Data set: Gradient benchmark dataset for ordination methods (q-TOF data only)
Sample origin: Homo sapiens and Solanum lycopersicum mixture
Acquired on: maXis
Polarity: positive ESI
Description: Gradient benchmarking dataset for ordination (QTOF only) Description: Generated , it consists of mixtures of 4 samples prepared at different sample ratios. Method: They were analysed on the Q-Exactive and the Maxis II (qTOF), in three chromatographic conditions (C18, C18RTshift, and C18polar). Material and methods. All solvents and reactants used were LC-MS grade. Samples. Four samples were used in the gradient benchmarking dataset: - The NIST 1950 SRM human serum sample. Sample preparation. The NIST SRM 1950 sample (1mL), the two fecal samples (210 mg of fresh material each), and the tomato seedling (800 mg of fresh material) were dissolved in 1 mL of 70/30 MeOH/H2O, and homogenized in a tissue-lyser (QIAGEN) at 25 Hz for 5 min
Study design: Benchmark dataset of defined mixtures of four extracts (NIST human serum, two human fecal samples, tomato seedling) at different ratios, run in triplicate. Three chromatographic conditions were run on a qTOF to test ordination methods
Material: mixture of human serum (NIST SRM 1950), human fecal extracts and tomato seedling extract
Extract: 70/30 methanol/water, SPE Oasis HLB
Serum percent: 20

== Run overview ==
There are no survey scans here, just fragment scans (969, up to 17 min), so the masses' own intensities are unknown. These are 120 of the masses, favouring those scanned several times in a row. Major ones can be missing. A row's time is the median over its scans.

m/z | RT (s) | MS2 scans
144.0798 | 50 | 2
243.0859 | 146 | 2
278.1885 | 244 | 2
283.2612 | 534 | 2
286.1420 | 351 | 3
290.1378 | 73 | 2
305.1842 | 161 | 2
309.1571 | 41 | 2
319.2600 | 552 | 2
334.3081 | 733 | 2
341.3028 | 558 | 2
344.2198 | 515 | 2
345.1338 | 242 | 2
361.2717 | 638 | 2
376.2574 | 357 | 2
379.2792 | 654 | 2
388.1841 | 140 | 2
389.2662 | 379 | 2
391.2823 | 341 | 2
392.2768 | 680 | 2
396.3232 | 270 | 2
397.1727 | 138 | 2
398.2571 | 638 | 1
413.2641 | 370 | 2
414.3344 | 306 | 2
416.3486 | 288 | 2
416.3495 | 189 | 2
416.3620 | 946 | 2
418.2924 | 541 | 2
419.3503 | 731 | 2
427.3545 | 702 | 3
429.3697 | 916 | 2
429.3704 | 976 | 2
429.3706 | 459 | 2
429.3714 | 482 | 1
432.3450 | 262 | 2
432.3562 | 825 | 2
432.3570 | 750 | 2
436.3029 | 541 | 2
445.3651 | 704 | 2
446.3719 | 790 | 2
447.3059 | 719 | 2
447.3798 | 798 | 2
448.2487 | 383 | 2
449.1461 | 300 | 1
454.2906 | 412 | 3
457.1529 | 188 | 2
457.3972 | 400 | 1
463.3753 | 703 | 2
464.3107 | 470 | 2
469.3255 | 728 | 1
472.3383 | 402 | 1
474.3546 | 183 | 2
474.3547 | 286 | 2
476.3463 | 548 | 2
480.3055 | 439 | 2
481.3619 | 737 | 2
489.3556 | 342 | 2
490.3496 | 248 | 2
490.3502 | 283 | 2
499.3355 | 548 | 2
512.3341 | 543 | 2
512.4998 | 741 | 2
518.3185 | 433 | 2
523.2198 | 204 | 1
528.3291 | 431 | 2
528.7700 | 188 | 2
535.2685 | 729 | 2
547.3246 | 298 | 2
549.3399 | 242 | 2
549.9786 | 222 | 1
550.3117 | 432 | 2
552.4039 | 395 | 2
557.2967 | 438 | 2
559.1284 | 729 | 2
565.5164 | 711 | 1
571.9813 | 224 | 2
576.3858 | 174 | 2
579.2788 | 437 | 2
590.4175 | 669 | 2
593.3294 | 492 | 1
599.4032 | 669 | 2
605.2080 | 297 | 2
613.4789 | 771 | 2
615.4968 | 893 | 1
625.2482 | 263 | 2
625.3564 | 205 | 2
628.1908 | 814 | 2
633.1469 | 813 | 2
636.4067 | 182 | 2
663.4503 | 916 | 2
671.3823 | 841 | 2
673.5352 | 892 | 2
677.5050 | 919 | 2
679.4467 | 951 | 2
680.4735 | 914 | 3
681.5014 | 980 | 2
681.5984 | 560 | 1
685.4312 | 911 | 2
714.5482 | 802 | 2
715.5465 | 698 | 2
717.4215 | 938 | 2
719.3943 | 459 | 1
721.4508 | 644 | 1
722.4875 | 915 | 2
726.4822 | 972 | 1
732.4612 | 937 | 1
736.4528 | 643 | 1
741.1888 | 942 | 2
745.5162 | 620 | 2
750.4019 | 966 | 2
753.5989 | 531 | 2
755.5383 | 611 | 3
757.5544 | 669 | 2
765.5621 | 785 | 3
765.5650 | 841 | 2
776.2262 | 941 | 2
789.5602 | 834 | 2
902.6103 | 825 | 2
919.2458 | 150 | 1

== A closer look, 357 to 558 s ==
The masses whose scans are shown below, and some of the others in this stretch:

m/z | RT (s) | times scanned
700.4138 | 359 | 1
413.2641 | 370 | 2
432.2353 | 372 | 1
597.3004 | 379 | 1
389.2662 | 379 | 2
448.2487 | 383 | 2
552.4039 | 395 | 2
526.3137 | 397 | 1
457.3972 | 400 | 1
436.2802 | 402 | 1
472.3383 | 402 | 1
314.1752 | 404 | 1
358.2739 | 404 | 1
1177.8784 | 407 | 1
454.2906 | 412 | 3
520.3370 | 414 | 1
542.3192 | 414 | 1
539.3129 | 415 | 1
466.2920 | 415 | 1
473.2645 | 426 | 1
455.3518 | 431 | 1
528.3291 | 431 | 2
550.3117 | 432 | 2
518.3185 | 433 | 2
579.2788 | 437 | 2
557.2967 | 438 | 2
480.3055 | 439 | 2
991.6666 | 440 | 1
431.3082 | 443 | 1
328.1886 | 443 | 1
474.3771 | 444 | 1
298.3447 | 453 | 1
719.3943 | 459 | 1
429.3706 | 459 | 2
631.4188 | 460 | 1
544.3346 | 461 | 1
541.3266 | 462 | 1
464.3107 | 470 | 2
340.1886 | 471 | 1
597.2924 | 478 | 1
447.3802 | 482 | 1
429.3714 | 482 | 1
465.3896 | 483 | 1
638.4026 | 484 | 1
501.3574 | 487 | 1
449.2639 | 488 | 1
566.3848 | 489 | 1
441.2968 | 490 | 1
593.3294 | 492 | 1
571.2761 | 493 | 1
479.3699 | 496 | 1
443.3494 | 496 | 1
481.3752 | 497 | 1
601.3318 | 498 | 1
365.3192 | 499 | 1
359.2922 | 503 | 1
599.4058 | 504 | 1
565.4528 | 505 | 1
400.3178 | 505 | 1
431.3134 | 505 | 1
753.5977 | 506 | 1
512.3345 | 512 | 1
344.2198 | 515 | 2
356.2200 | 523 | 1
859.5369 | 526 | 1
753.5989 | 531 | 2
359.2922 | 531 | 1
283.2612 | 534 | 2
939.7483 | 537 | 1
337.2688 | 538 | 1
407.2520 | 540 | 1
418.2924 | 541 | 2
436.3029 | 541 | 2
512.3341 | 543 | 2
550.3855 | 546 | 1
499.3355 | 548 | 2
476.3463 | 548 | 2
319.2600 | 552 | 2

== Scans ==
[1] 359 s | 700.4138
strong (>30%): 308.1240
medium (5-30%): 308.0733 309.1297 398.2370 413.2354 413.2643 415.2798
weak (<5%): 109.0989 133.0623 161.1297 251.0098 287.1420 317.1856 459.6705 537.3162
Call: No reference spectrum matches. Ranked ion formulas (unconfirmed): C34H64NNaO10P+, score 0.33.

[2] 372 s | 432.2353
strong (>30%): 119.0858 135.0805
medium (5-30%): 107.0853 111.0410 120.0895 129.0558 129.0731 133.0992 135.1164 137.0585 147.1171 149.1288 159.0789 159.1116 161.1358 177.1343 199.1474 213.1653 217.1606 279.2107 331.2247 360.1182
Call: Composition C24H34NO6+; not identified further.
Peaks:
  m/z 107.0853 C8H11+
  m/z 119.0858 C9H11+
  m/z 135.0805 C9H11O+
  m/z 135.1164 C10H15+
  m/z 137.0585 C8H9O2+
  m/z 147.1171 C11H15+
  m/z 199.1474 C15H19+
  m/z 279.2107 C21H27+
  m/z 331.2247 C21H31O3+

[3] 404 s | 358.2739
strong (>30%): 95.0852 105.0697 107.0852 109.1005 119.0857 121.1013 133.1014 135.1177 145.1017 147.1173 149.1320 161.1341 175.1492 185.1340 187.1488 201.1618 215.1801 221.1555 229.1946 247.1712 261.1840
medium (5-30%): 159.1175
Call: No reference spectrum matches. No confident formula. Small ions: 149.1320 C11H17+, 133.1014 C10H13+, 121.1013 C9H13+, 119.0857 C9H11+, 109.1005 C8H13+, 107.0852 C8H11+, 105.0697 C8H9+, 95.0852 C7H11+.

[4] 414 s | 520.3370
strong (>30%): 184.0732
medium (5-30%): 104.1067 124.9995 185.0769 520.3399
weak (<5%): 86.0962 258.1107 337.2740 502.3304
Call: Level 3: LPC 18:2 | C26H50NO7P | [M+H]+. Double-bond position and branching are not determined.
Peaks:
  m/z 104.1067 C5H14NO+
  m/z 124.9995 C2H6O4P+
  m/z 184.0732 C5H15NO4P+
  m/z 520.3399 C26H51NO7P+ precursor

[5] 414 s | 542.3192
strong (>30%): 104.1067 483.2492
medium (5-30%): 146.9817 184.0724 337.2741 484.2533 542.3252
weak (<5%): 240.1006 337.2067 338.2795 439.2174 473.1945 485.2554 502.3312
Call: Comes out with scan 4, and together they fit one molecule, C26H50NO7P, as [M+H]+ there and [M+Na]+ here. The ion is then C26H50NNaO7P+.
Peaks:
  m/z 104.1067 C5H14NO+
  m/z 146.9817 C2H5NaO4P+
  m/z 337.2741 C21H37O3+
  m/z 483.2492 C23H41NaO7P+
  m/z 542.3252 C26H50NNaO7P+ precursor

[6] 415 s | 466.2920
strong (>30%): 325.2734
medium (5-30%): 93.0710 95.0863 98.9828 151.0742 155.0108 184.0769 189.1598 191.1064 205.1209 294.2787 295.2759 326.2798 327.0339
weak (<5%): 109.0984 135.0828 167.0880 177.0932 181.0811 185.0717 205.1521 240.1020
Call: Composition C22H45NO7P+; not identified further. Class: Glycerophospholipids.
Peaks:
  m/z 151.0742 C9H11O2+
  m/z 155.0108 C3H8O5P+
  m/z 191.1064 C12H15O2+
  m/z 205.1209 C13H17O2+
  m/z 294.2787 C19H36NO+
  m/z 325.2734 C20H37O3+

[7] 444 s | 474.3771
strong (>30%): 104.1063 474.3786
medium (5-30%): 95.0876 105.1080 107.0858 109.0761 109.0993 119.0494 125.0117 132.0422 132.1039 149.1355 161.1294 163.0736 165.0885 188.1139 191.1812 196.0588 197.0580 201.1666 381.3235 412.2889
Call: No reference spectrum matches. No confident formula. Small ions: 109.0761 C6H9N2+, 107.0858 C8H11+, 104.1063 C5H14NO+. Often a marker: 104.1063 (choline); isomers are possible.

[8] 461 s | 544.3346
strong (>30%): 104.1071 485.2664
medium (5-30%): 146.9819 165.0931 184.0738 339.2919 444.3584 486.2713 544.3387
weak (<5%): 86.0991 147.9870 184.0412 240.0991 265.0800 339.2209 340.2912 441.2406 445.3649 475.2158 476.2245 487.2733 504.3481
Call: Composition C26H52NNaO7P+; not identified further.

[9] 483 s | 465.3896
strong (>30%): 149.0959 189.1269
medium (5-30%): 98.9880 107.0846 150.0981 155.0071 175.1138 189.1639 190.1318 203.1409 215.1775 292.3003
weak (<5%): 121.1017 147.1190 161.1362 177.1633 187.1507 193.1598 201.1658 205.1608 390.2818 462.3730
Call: Likely formula C29H52O4 ([M+H]+, ion C29H53O4+). This scan alone may not settle the call.
Peaks:
  m/z 107.0846 C8H11+
  m/z 149.0959 C10H13O+
  m/z 177.1633 C13H21+
  m/z 189.1269 C13H17O+
  m/z 189.1639 C14H21+

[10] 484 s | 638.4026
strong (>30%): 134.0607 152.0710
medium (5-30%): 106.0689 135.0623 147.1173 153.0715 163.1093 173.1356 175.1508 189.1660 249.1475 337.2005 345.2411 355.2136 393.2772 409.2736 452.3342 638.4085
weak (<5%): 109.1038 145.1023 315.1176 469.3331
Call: Ion formula probably C38H56NO7+. This scan alone may not settle the call.
Chance of each structure for C38H55NO7 [M+H]+:
  CNc1ccccc1C(=O)OC1CC2(C)C(O)CC3(C)C(C(=O)CC4C5(C)CCC(O)C(C)(CO)C5CCC43C)C2CC1(C)C=O, p=0.11
  CNc1ccccc1C(=O)OC1CC2(C)C(O)CC3(C)C4(C)CCC5C(C)(CO)C(O)CCC5(C)C4CC4OC43C2CC1(C)C=O, p=0.07
  not listed, p=0.82
Peaks:
  m/z 147.1173 C11H15+
  m/z 152.0710 C8H10NO2+
  m/z 249.1475 C15H21O3+
  m/z 315.1176 C25H15+
  m/z 337.2005 C19H29O5+
  m/z 345.2411 C22H33O3+
  m/z 393.2772 C27H37O2+
  m/z 409.2736 C27H37O3+
  m/z 452.3342 C26H46NO5+
  m/z 638.4085 C38H56NO7+ precursor

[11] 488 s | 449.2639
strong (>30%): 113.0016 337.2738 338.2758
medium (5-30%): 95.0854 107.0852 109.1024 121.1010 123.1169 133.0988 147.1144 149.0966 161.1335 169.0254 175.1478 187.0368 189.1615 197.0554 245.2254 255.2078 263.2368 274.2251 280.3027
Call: Tentatively CCCCCC=CCC=CCCCCCCCC(=O)OCC(O)COP(=O)(O)OC or a related isomer (C22H41O7P, [M+H]+).
Chance of each structure for C22H41O7P [M+H]+:
  CCCCCC=CCC=CCCCCCCCC(=O)OCC(O)COP(=O)(O)OC, p=0.35
  not listed, p=0.65
Peaks:
  m/z 95.0854 C7H11+
  m/z 107.0852 C8H11+
  m/z 121.1010 C9H13+
  m/z 123.1169 C9H15+
  m/z 149.0966 C10H13O+
  m/z 169.0254 C4H10O5P+
  m/z 175.1478 C13H19+
  m/z 187.0368 C4H12O6P+
  m/z 245.2254 C18H29+
  m/z 263.2368 C18H31O+
  m/z 337.2738 C21H37O3+

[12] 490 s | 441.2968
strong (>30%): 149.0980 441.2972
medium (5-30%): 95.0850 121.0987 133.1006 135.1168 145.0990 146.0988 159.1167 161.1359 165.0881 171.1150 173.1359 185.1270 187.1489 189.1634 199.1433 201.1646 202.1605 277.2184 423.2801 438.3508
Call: Ion formula probably C28H41O4+.

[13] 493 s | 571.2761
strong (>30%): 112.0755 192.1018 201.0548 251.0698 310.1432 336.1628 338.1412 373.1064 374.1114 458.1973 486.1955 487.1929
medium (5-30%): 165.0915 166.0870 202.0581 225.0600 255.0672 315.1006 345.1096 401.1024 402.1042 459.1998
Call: Composition C34H39N2O6+; not identified further. Class: Benzodioxoles.
Peaks:
  m/z 112.0755 C6H10NO+
  m/z 165.0915 C10H13O2+
  m/z 192.1018 C11H14NO2+
  m/z 201.0548 C12H9O3+
  m/z 251.0698 C16H11O3+
  m/z 310.1432 C19H20NO3+
  m/z 315.1006 C21H15O3+
  m/z 336.1628 C24H20N2+•
  m/z 338.1412 C23H18N2O+•
  m/z 373.1064 C23H17O5+
  m/z 401.1024 C24H17O6+
  m/z 458.1973 C31H26N2O2+•

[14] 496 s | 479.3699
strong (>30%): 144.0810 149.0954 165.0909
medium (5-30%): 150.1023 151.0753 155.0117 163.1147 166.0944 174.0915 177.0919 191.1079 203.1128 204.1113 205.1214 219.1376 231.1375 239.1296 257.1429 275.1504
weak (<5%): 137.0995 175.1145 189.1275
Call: Likely formula C29H50O5 ([M+H]+, ion C29H51O5+). Class: Prenol lipids.
Peaks:
  m/z 149.0954 C10H13O+
  m/z 151.0753 C9H11O2+
  m/z 165.0909 C10H13O2+
  m/z 189.1275 C13H17O+
  m/z 205.1214 C13H17O2+
  m/z 219.1376 C14H19O2+
  m/z 231.1375 C15H19O2+

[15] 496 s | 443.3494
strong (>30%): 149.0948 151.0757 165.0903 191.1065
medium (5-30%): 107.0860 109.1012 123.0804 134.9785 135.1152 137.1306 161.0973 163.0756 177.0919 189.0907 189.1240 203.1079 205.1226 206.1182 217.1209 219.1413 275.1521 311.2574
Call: Appears at about the same time as scan 14, and together they fit one molecule, C29H50O5, as [M+H]+ there and [M+H-2H2O]+ here. That would make the ion C29H47O3+.
Peaks:
  m/z 107.0860 C8H11+
  m/z 109.1012 C8H13+
  m/z 123.0804 C8H11O+
  m/z 149.0948 C10H13O+
  m/z 151.0757 C9H11O2+
  m/z 163.0756 C10H11O2+
  m/z 165.0903 C10H13O2+
  m/z 189.0907 C12H13O2+
  m/z 191.1065 C12H15O2+
  m/z 205.1226 C13H17O2+
  m/z 217.1209 C14H17O2+
  m/z 311.2574 C19H35O3+

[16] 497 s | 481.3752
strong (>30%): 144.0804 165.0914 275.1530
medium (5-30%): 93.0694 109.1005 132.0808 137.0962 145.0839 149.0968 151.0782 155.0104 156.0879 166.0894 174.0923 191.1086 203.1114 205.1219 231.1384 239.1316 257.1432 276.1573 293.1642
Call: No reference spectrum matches. No confident formula. Small ions: 144.0804 C10H10N+, 137.0962 C9H13O+, 132.0808 C9H10N+, 109.1005 C8H13+, 93.0694 C7H9+.

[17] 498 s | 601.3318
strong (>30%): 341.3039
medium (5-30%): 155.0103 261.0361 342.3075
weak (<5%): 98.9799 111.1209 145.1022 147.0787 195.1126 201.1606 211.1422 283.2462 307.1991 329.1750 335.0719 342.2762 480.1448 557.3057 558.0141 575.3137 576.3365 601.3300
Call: Probably LPI 18:0, C27H53O12P, as [M+H]+. This scan alone may not settle the call.
Peaks:
  m/z 155.0103 C3H8O5P+
  m/z 261.0361 C6H14O9P+
  m/z 329.1750 C20H25O4+
  m/z 335.0719 C9H20O11P+
  m/z 341.3039 C21H41O3+
  m/z 601.3300 C27H54O12P+ precursor

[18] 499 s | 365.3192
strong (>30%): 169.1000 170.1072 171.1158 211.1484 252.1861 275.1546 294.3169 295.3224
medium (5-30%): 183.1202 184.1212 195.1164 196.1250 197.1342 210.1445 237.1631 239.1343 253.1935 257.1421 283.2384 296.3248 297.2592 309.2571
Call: Ion formula probably C27H41+. This scan alone may not settle the call.

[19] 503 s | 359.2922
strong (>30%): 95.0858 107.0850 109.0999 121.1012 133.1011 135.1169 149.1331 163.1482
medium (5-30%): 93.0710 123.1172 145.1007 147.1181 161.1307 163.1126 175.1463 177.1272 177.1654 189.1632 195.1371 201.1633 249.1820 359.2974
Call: Tentatively Lithocholic acid, CC(CCC(=O)O)C1CCC2C3CCC4CC(O)CCC4(C)C3CCC12C or a related isomer (C24H40O3, [M+H-H2O]+). Class: Steroids and steroid derivatives.
Chance of each structure for C24H40O3 [M+H-H2O]+:
  Lithocholic acid, CC(CCC(=O)O)C1CCC2C3CCC4CC(O)CCC4(C)C3CCC12C, p=0.47
  CC(CCC(=O)O)C1CCC2C3CCC4CCCC(O)C4(C)C3CCC12C, p=0.04
  CC(CCC1CCC2C3CCC4CC(O)CCC4(C)C3CCC12C)C(=O)O, p=0.03
  not listed, p=0.46
Peaks:
  m/z 95.0858 C7H11+
  m/z 107.0850 C8H11+
  m/z 121.1012 C9H13+
  m/z 123.1172 C9H15+
  m/z 133.1011 C10H13+
  m/z 135.1169 C10H15+
  m/z 145.1007 C11H13+
  m/z 149.1331 C11H17+
  m/z 163.1482 C12H19+
  m/z 177.1272 C12H17O+
  m/z 189.1632 C14H21+
  m/z 195.1371 C12H19O2+
  m/z 201.1633 C15H21+
  m/z 359.2974 C24H39O2+ precursor

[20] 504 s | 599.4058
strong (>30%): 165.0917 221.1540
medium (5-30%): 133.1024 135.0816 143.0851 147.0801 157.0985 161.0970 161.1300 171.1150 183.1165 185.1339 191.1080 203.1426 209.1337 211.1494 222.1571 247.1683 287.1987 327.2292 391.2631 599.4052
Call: Ion formula probably C40H55O4+. The call may need more than this one scan.
Peaks:
  m/z 143.0851 C11H11+
  m/z 147.0801 C10H11O+
  m/z 183.1165 C14H15+
  m/z 203.1426 C14H19O+
  m/z 221.1540 C14H21O2+
  m/z 247.1683 C16H23O2+
  m/z 287.1987 C19H27O2+
  m/z 391.2631 C27H35O2+
  m/z 599.4052 C40H55O4+ precursor

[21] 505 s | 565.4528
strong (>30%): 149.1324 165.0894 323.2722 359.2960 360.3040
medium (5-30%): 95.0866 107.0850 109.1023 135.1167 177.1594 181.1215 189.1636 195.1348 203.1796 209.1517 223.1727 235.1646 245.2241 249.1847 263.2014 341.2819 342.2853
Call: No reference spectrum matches. No confident formula. Small ions: 149.1324 C11H17+, 135.1167 C10H15+, 107.0850 C8H11+.

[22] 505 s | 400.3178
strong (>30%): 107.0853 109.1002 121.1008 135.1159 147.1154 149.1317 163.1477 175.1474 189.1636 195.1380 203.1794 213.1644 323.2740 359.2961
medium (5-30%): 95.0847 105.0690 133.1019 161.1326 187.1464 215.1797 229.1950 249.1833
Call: Level 3: related to the [M+H]+ ion of a known compound, CC(CCC(=O)O)C1CCC2C3CCC4CC(NCC(=O)O)CCC4(C)C3CCC12C, with -H2O2 (-34.0055 Da). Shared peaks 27, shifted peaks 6. Formula C26H41NO2, [M+H]+. The link is tentative.
Peaks:
  m/z 95.0847 C7H11+
  m/z 107.0853 C8H11+
  m/z 109.1002 C8H13+
  m/z 121.1008 C9H13+
  m/z 135.1159 C10H15+
  m/z 149.1317 C11H17+
  m/z 161.1326 C12H17+
  m/z 163.1477 C12H19+
  m/z 175.1474 C13H19+
  m/z 189.1636 C14H21+
  m/z 195.1380 C12H19O2+
  m/z 203.1794 C15H23+
  m/z 215.1797 C16H23+
  m/z 229.1950 C17H25+
  m/z 249.1833 C16H25O2+
  m/z 323.2740 C24H35+

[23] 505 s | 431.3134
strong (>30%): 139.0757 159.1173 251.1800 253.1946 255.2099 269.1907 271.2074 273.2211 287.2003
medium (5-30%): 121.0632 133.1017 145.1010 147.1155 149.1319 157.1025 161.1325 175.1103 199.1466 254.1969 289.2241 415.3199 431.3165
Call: Composition C27H43O4+; not identified further.
Peaks:
  m/z 133.1017 C10H13+
  m/z 139.0757 C8H11O2+
  m/z 145.1010 C11H13+
  m/z 147.1155 C11H15+
  m/z 149.1319 C11H17+
  m/z 159.1173 C12H15+
  m/z 161.1325 C12H17+
  m/z 253.1946 C19H25+
  m/z 255.2099 C19H27+
  m/z 273.2211 C19H29O+
  m/z 287.2003 C19H27O2+
  m/z 431.3165 C27H43O4+ precursor

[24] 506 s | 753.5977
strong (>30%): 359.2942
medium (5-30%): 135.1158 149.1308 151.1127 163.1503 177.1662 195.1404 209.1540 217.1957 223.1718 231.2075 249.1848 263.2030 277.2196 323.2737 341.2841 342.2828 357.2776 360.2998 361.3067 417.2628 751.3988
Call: Elutes with scan 19, and the two masses fit one molecule, C24H40O3, as [M+H-H2O]+ there and [2M+H]+ here. The ion is then C48H81O6+.
Peaks:
  m/z 135.1158 C10H15+
  m/z 209.1540 C13H21O2+
  m/z 249.1848 C16H25O2+
  m/z 323.2737 C24H35+
  m/z 341.2841 C24H37O+
  m/z 357.2776 C24H37O2+
  m/z 359.2942 C24H39O2+
  m/z 417.2628 C25H37O5+

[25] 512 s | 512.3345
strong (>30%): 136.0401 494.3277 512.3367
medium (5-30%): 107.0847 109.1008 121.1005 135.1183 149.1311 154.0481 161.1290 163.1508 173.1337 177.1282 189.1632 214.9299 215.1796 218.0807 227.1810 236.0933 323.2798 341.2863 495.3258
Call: Ion formula probably C31H46NO5+. This scan alone may not settle the call.

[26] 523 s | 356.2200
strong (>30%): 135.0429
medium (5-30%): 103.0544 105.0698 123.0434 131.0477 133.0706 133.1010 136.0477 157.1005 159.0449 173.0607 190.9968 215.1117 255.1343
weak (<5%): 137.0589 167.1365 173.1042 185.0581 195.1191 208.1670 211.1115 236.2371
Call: Composition C22H30NO3+; not identified further. Class: Benzodioxoles.
Peaks:
  m/z 103.0544 C8H7+
  m/z 105.0698 C8H9+
  m/z 123.0434 C7H7O2+
  m/z 133.1010 C10H13+
  m/z 135.0429 C8H7O2+
  m/z 137.0589 C8H9O2+
  m/z 157.1005 C12H13+
  m/z 211.1115 C15H15O+

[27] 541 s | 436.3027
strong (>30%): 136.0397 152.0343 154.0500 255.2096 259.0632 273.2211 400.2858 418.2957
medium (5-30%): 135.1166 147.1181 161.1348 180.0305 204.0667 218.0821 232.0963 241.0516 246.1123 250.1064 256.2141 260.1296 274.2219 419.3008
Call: Likely formula C25H41NO5 ([M+H]+, ion C25H42NO5+). Class: Benzene and substituted derivatives.
Chance of each structure for C25H41NO5 [M+H]+:
  CCCCCCC(O)CCCCCCCCCCC(=O)Nc1ccc(O)c(C(=O)O)c1 (in silico), p=0.21
  not listed, p=0.79
Peaks:
  m/z 135.1166 C10H15+
  m/z 136.0397 C7H6NO2+
  m/z 152.0343 C7H6NO3+
  m/z 154.0500 C7H8NO3+
  m/z 232.0963 C13H14NO3+
  m/z 250.1064 C13H16NO4+
  m/z 255.2096 C19H27+
  m/z 273.2211 C19H29O+
  m/z 418.2957 C25H40NO4+

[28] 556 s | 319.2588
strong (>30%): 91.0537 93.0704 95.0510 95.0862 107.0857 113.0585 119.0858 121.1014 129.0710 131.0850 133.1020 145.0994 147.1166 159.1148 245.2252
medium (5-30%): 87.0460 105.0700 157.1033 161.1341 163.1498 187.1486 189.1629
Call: Probably FA 18:1 methyl ester, C19H36O2, as [M+Na]+. This ion alone may not settle the call.
Peaks:
  m/z 91.0537 C7H7+
  m/z 93.0704 C7H9+
  m/z 95.0862 C7H11+
  m/z 105.0700 C8H9+
  m/z 107.0857 C8H11+
  m/z 113.0585 C6H9O2+
  m/z 119.0858 C9H11+
  m/z 121.1014 C9H13+
  m/z 147.1166 C11H15+
  m/z 245.2252 C18H29+

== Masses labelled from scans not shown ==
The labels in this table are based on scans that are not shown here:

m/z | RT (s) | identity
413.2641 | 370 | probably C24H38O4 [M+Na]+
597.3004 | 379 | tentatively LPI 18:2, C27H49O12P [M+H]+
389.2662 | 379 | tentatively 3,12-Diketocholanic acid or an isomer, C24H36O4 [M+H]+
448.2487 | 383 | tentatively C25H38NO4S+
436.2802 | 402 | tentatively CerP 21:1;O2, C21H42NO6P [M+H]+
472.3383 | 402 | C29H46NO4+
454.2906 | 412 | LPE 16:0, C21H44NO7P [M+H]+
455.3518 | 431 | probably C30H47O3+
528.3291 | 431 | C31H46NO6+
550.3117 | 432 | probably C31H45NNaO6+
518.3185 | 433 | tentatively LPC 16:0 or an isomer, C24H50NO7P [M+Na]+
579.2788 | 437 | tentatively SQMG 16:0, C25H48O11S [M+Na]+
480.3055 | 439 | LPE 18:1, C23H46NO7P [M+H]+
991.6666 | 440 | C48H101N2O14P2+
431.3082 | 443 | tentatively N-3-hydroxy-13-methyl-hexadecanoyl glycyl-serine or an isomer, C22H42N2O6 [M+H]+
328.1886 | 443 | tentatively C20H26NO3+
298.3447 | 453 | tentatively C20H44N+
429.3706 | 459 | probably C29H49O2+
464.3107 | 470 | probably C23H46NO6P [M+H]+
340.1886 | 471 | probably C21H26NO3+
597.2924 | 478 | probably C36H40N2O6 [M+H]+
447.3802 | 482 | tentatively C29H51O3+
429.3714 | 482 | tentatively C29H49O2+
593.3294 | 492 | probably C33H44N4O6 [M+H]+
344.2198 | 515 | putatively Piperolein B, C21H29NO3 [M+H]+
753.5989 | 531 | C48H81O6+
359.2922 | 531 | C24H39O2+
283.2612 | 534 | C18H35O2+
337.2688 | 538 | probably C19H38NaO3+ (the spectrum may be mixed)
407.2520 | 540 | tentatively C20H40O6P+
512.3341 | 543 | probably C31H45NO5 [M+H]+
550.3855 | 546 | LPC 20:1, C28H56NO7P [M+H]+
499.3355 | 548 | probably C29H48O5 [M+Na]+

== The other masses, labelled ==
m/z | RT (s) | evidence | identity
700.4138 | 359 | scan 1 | unlabelled
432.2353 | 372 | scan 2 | C24H34NO6+
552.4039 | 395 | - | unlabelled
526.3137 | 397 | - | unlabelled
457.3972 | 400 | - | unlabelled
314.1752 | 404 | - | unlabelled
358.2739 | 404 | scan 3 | unlabelled
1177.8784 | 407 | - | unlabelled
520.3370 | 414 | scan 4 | LPC 18:2, C26H50NO7P [M+H]+
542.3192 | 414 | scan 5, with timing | probably [M+Na]+ of the molecule that gives 520.3370 (LPC 18:2)
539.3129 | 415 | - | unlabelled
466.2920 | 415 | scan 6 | C22H45NO7P+
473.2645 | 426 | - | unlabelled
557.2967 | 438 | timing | probably [M+H]+ of the molecule that gives 579.2788 (tentatively SQMG 16:0)
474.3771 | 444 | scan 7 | unlabelled
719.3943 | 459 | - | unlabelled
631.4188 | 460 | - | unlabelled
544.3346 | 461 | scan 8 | probably C26H52NNaO7P+
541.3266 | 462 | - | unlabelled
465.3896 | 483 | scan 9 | probably C29H52O4 [M+H]+
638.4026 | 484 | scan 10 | tentatively C38H56NO7+
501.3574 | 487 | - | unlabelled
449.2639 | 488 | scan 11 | tentatively CCCCCC=CCC=CCCCCCCCC(=O)OCC(O)COP(=O)(O)OC or an isomer, C22H41O7P [M+H]+
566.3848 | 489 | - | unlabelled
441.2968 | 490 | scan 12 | tentatively C28H41O4+
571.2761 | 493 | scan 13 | C34H39N2O6+
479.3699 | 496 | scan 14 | probably C29H50O5 [M+H]+
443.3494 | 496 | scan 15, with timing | probably [M+H-2H2O]+ of the molecule that gives 479.3699 (C29H50O5)
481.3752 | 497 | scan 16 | unlabelled
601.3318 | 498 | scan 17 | likely LPI 18:0, C27H53O12P [M+H]+
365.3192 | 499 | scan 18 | tentatively C27H41+
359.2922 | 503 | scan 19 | tentatively Lithocholic acid or an isomer, C24H40O3 [M+H-H2O]+
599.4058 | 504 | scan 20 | tentatively C40H55O4+
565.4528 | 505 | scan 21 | unlabelled
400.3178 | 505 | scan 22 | probably C26H41NO2 [M+H]+
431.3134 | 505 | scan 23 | C27H43O4+
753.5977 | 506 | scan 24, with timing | probably [2M+H]+ of the molecule that gives 359.2922 (tentatively Lithocholic acid or an isomer)
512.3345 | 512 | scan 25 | tentatively C31H46NO5+
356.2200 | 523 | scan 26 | C22H30NO3+
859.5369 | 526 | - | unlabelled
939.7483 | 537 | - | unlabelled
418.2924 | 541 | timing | probably [M+H-H2O]+ of the molecule that gives 436.3029 (C25H41NO5)
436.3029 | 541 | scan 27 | probably C25H41NO5 [M+H]+
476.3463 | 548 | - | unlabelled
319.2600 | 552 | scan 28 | likely FA 18:1 methyl ester, C19H36O2 [M+Na]+

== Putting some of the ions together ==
- At 414 s, 2 masses probably come from one molecule, LPC 18:2 (C26H50NO7P): 520.3370 [M+H]+ and 542.3192 [M+Na]+.
- At 437 s, 2 masses probably come from one molecule, tentatively SQMG 16:0 (C25H48O11S): 579.2788 [M+Na]+ and 557.2967 [M+H]+.
- At 496 s, 2 masses probably come from one molecule, C29H50O5: 479.3699 [M+H]+ and 443.3494 [M+H-2H2O]+.
- At 503 s, 2 masses probably come from one molecule, tentatively Lithocholic acid or an isomer (C24H40O3): 359.2922 [M+H-H2O]+ and 753.5977 [2M+H]+.
- At 541 s, 2 masses probably come from one molecule, C25H41NO5: 436.3029 [M+H]+ and 418.2924 [M+H-H2O]+.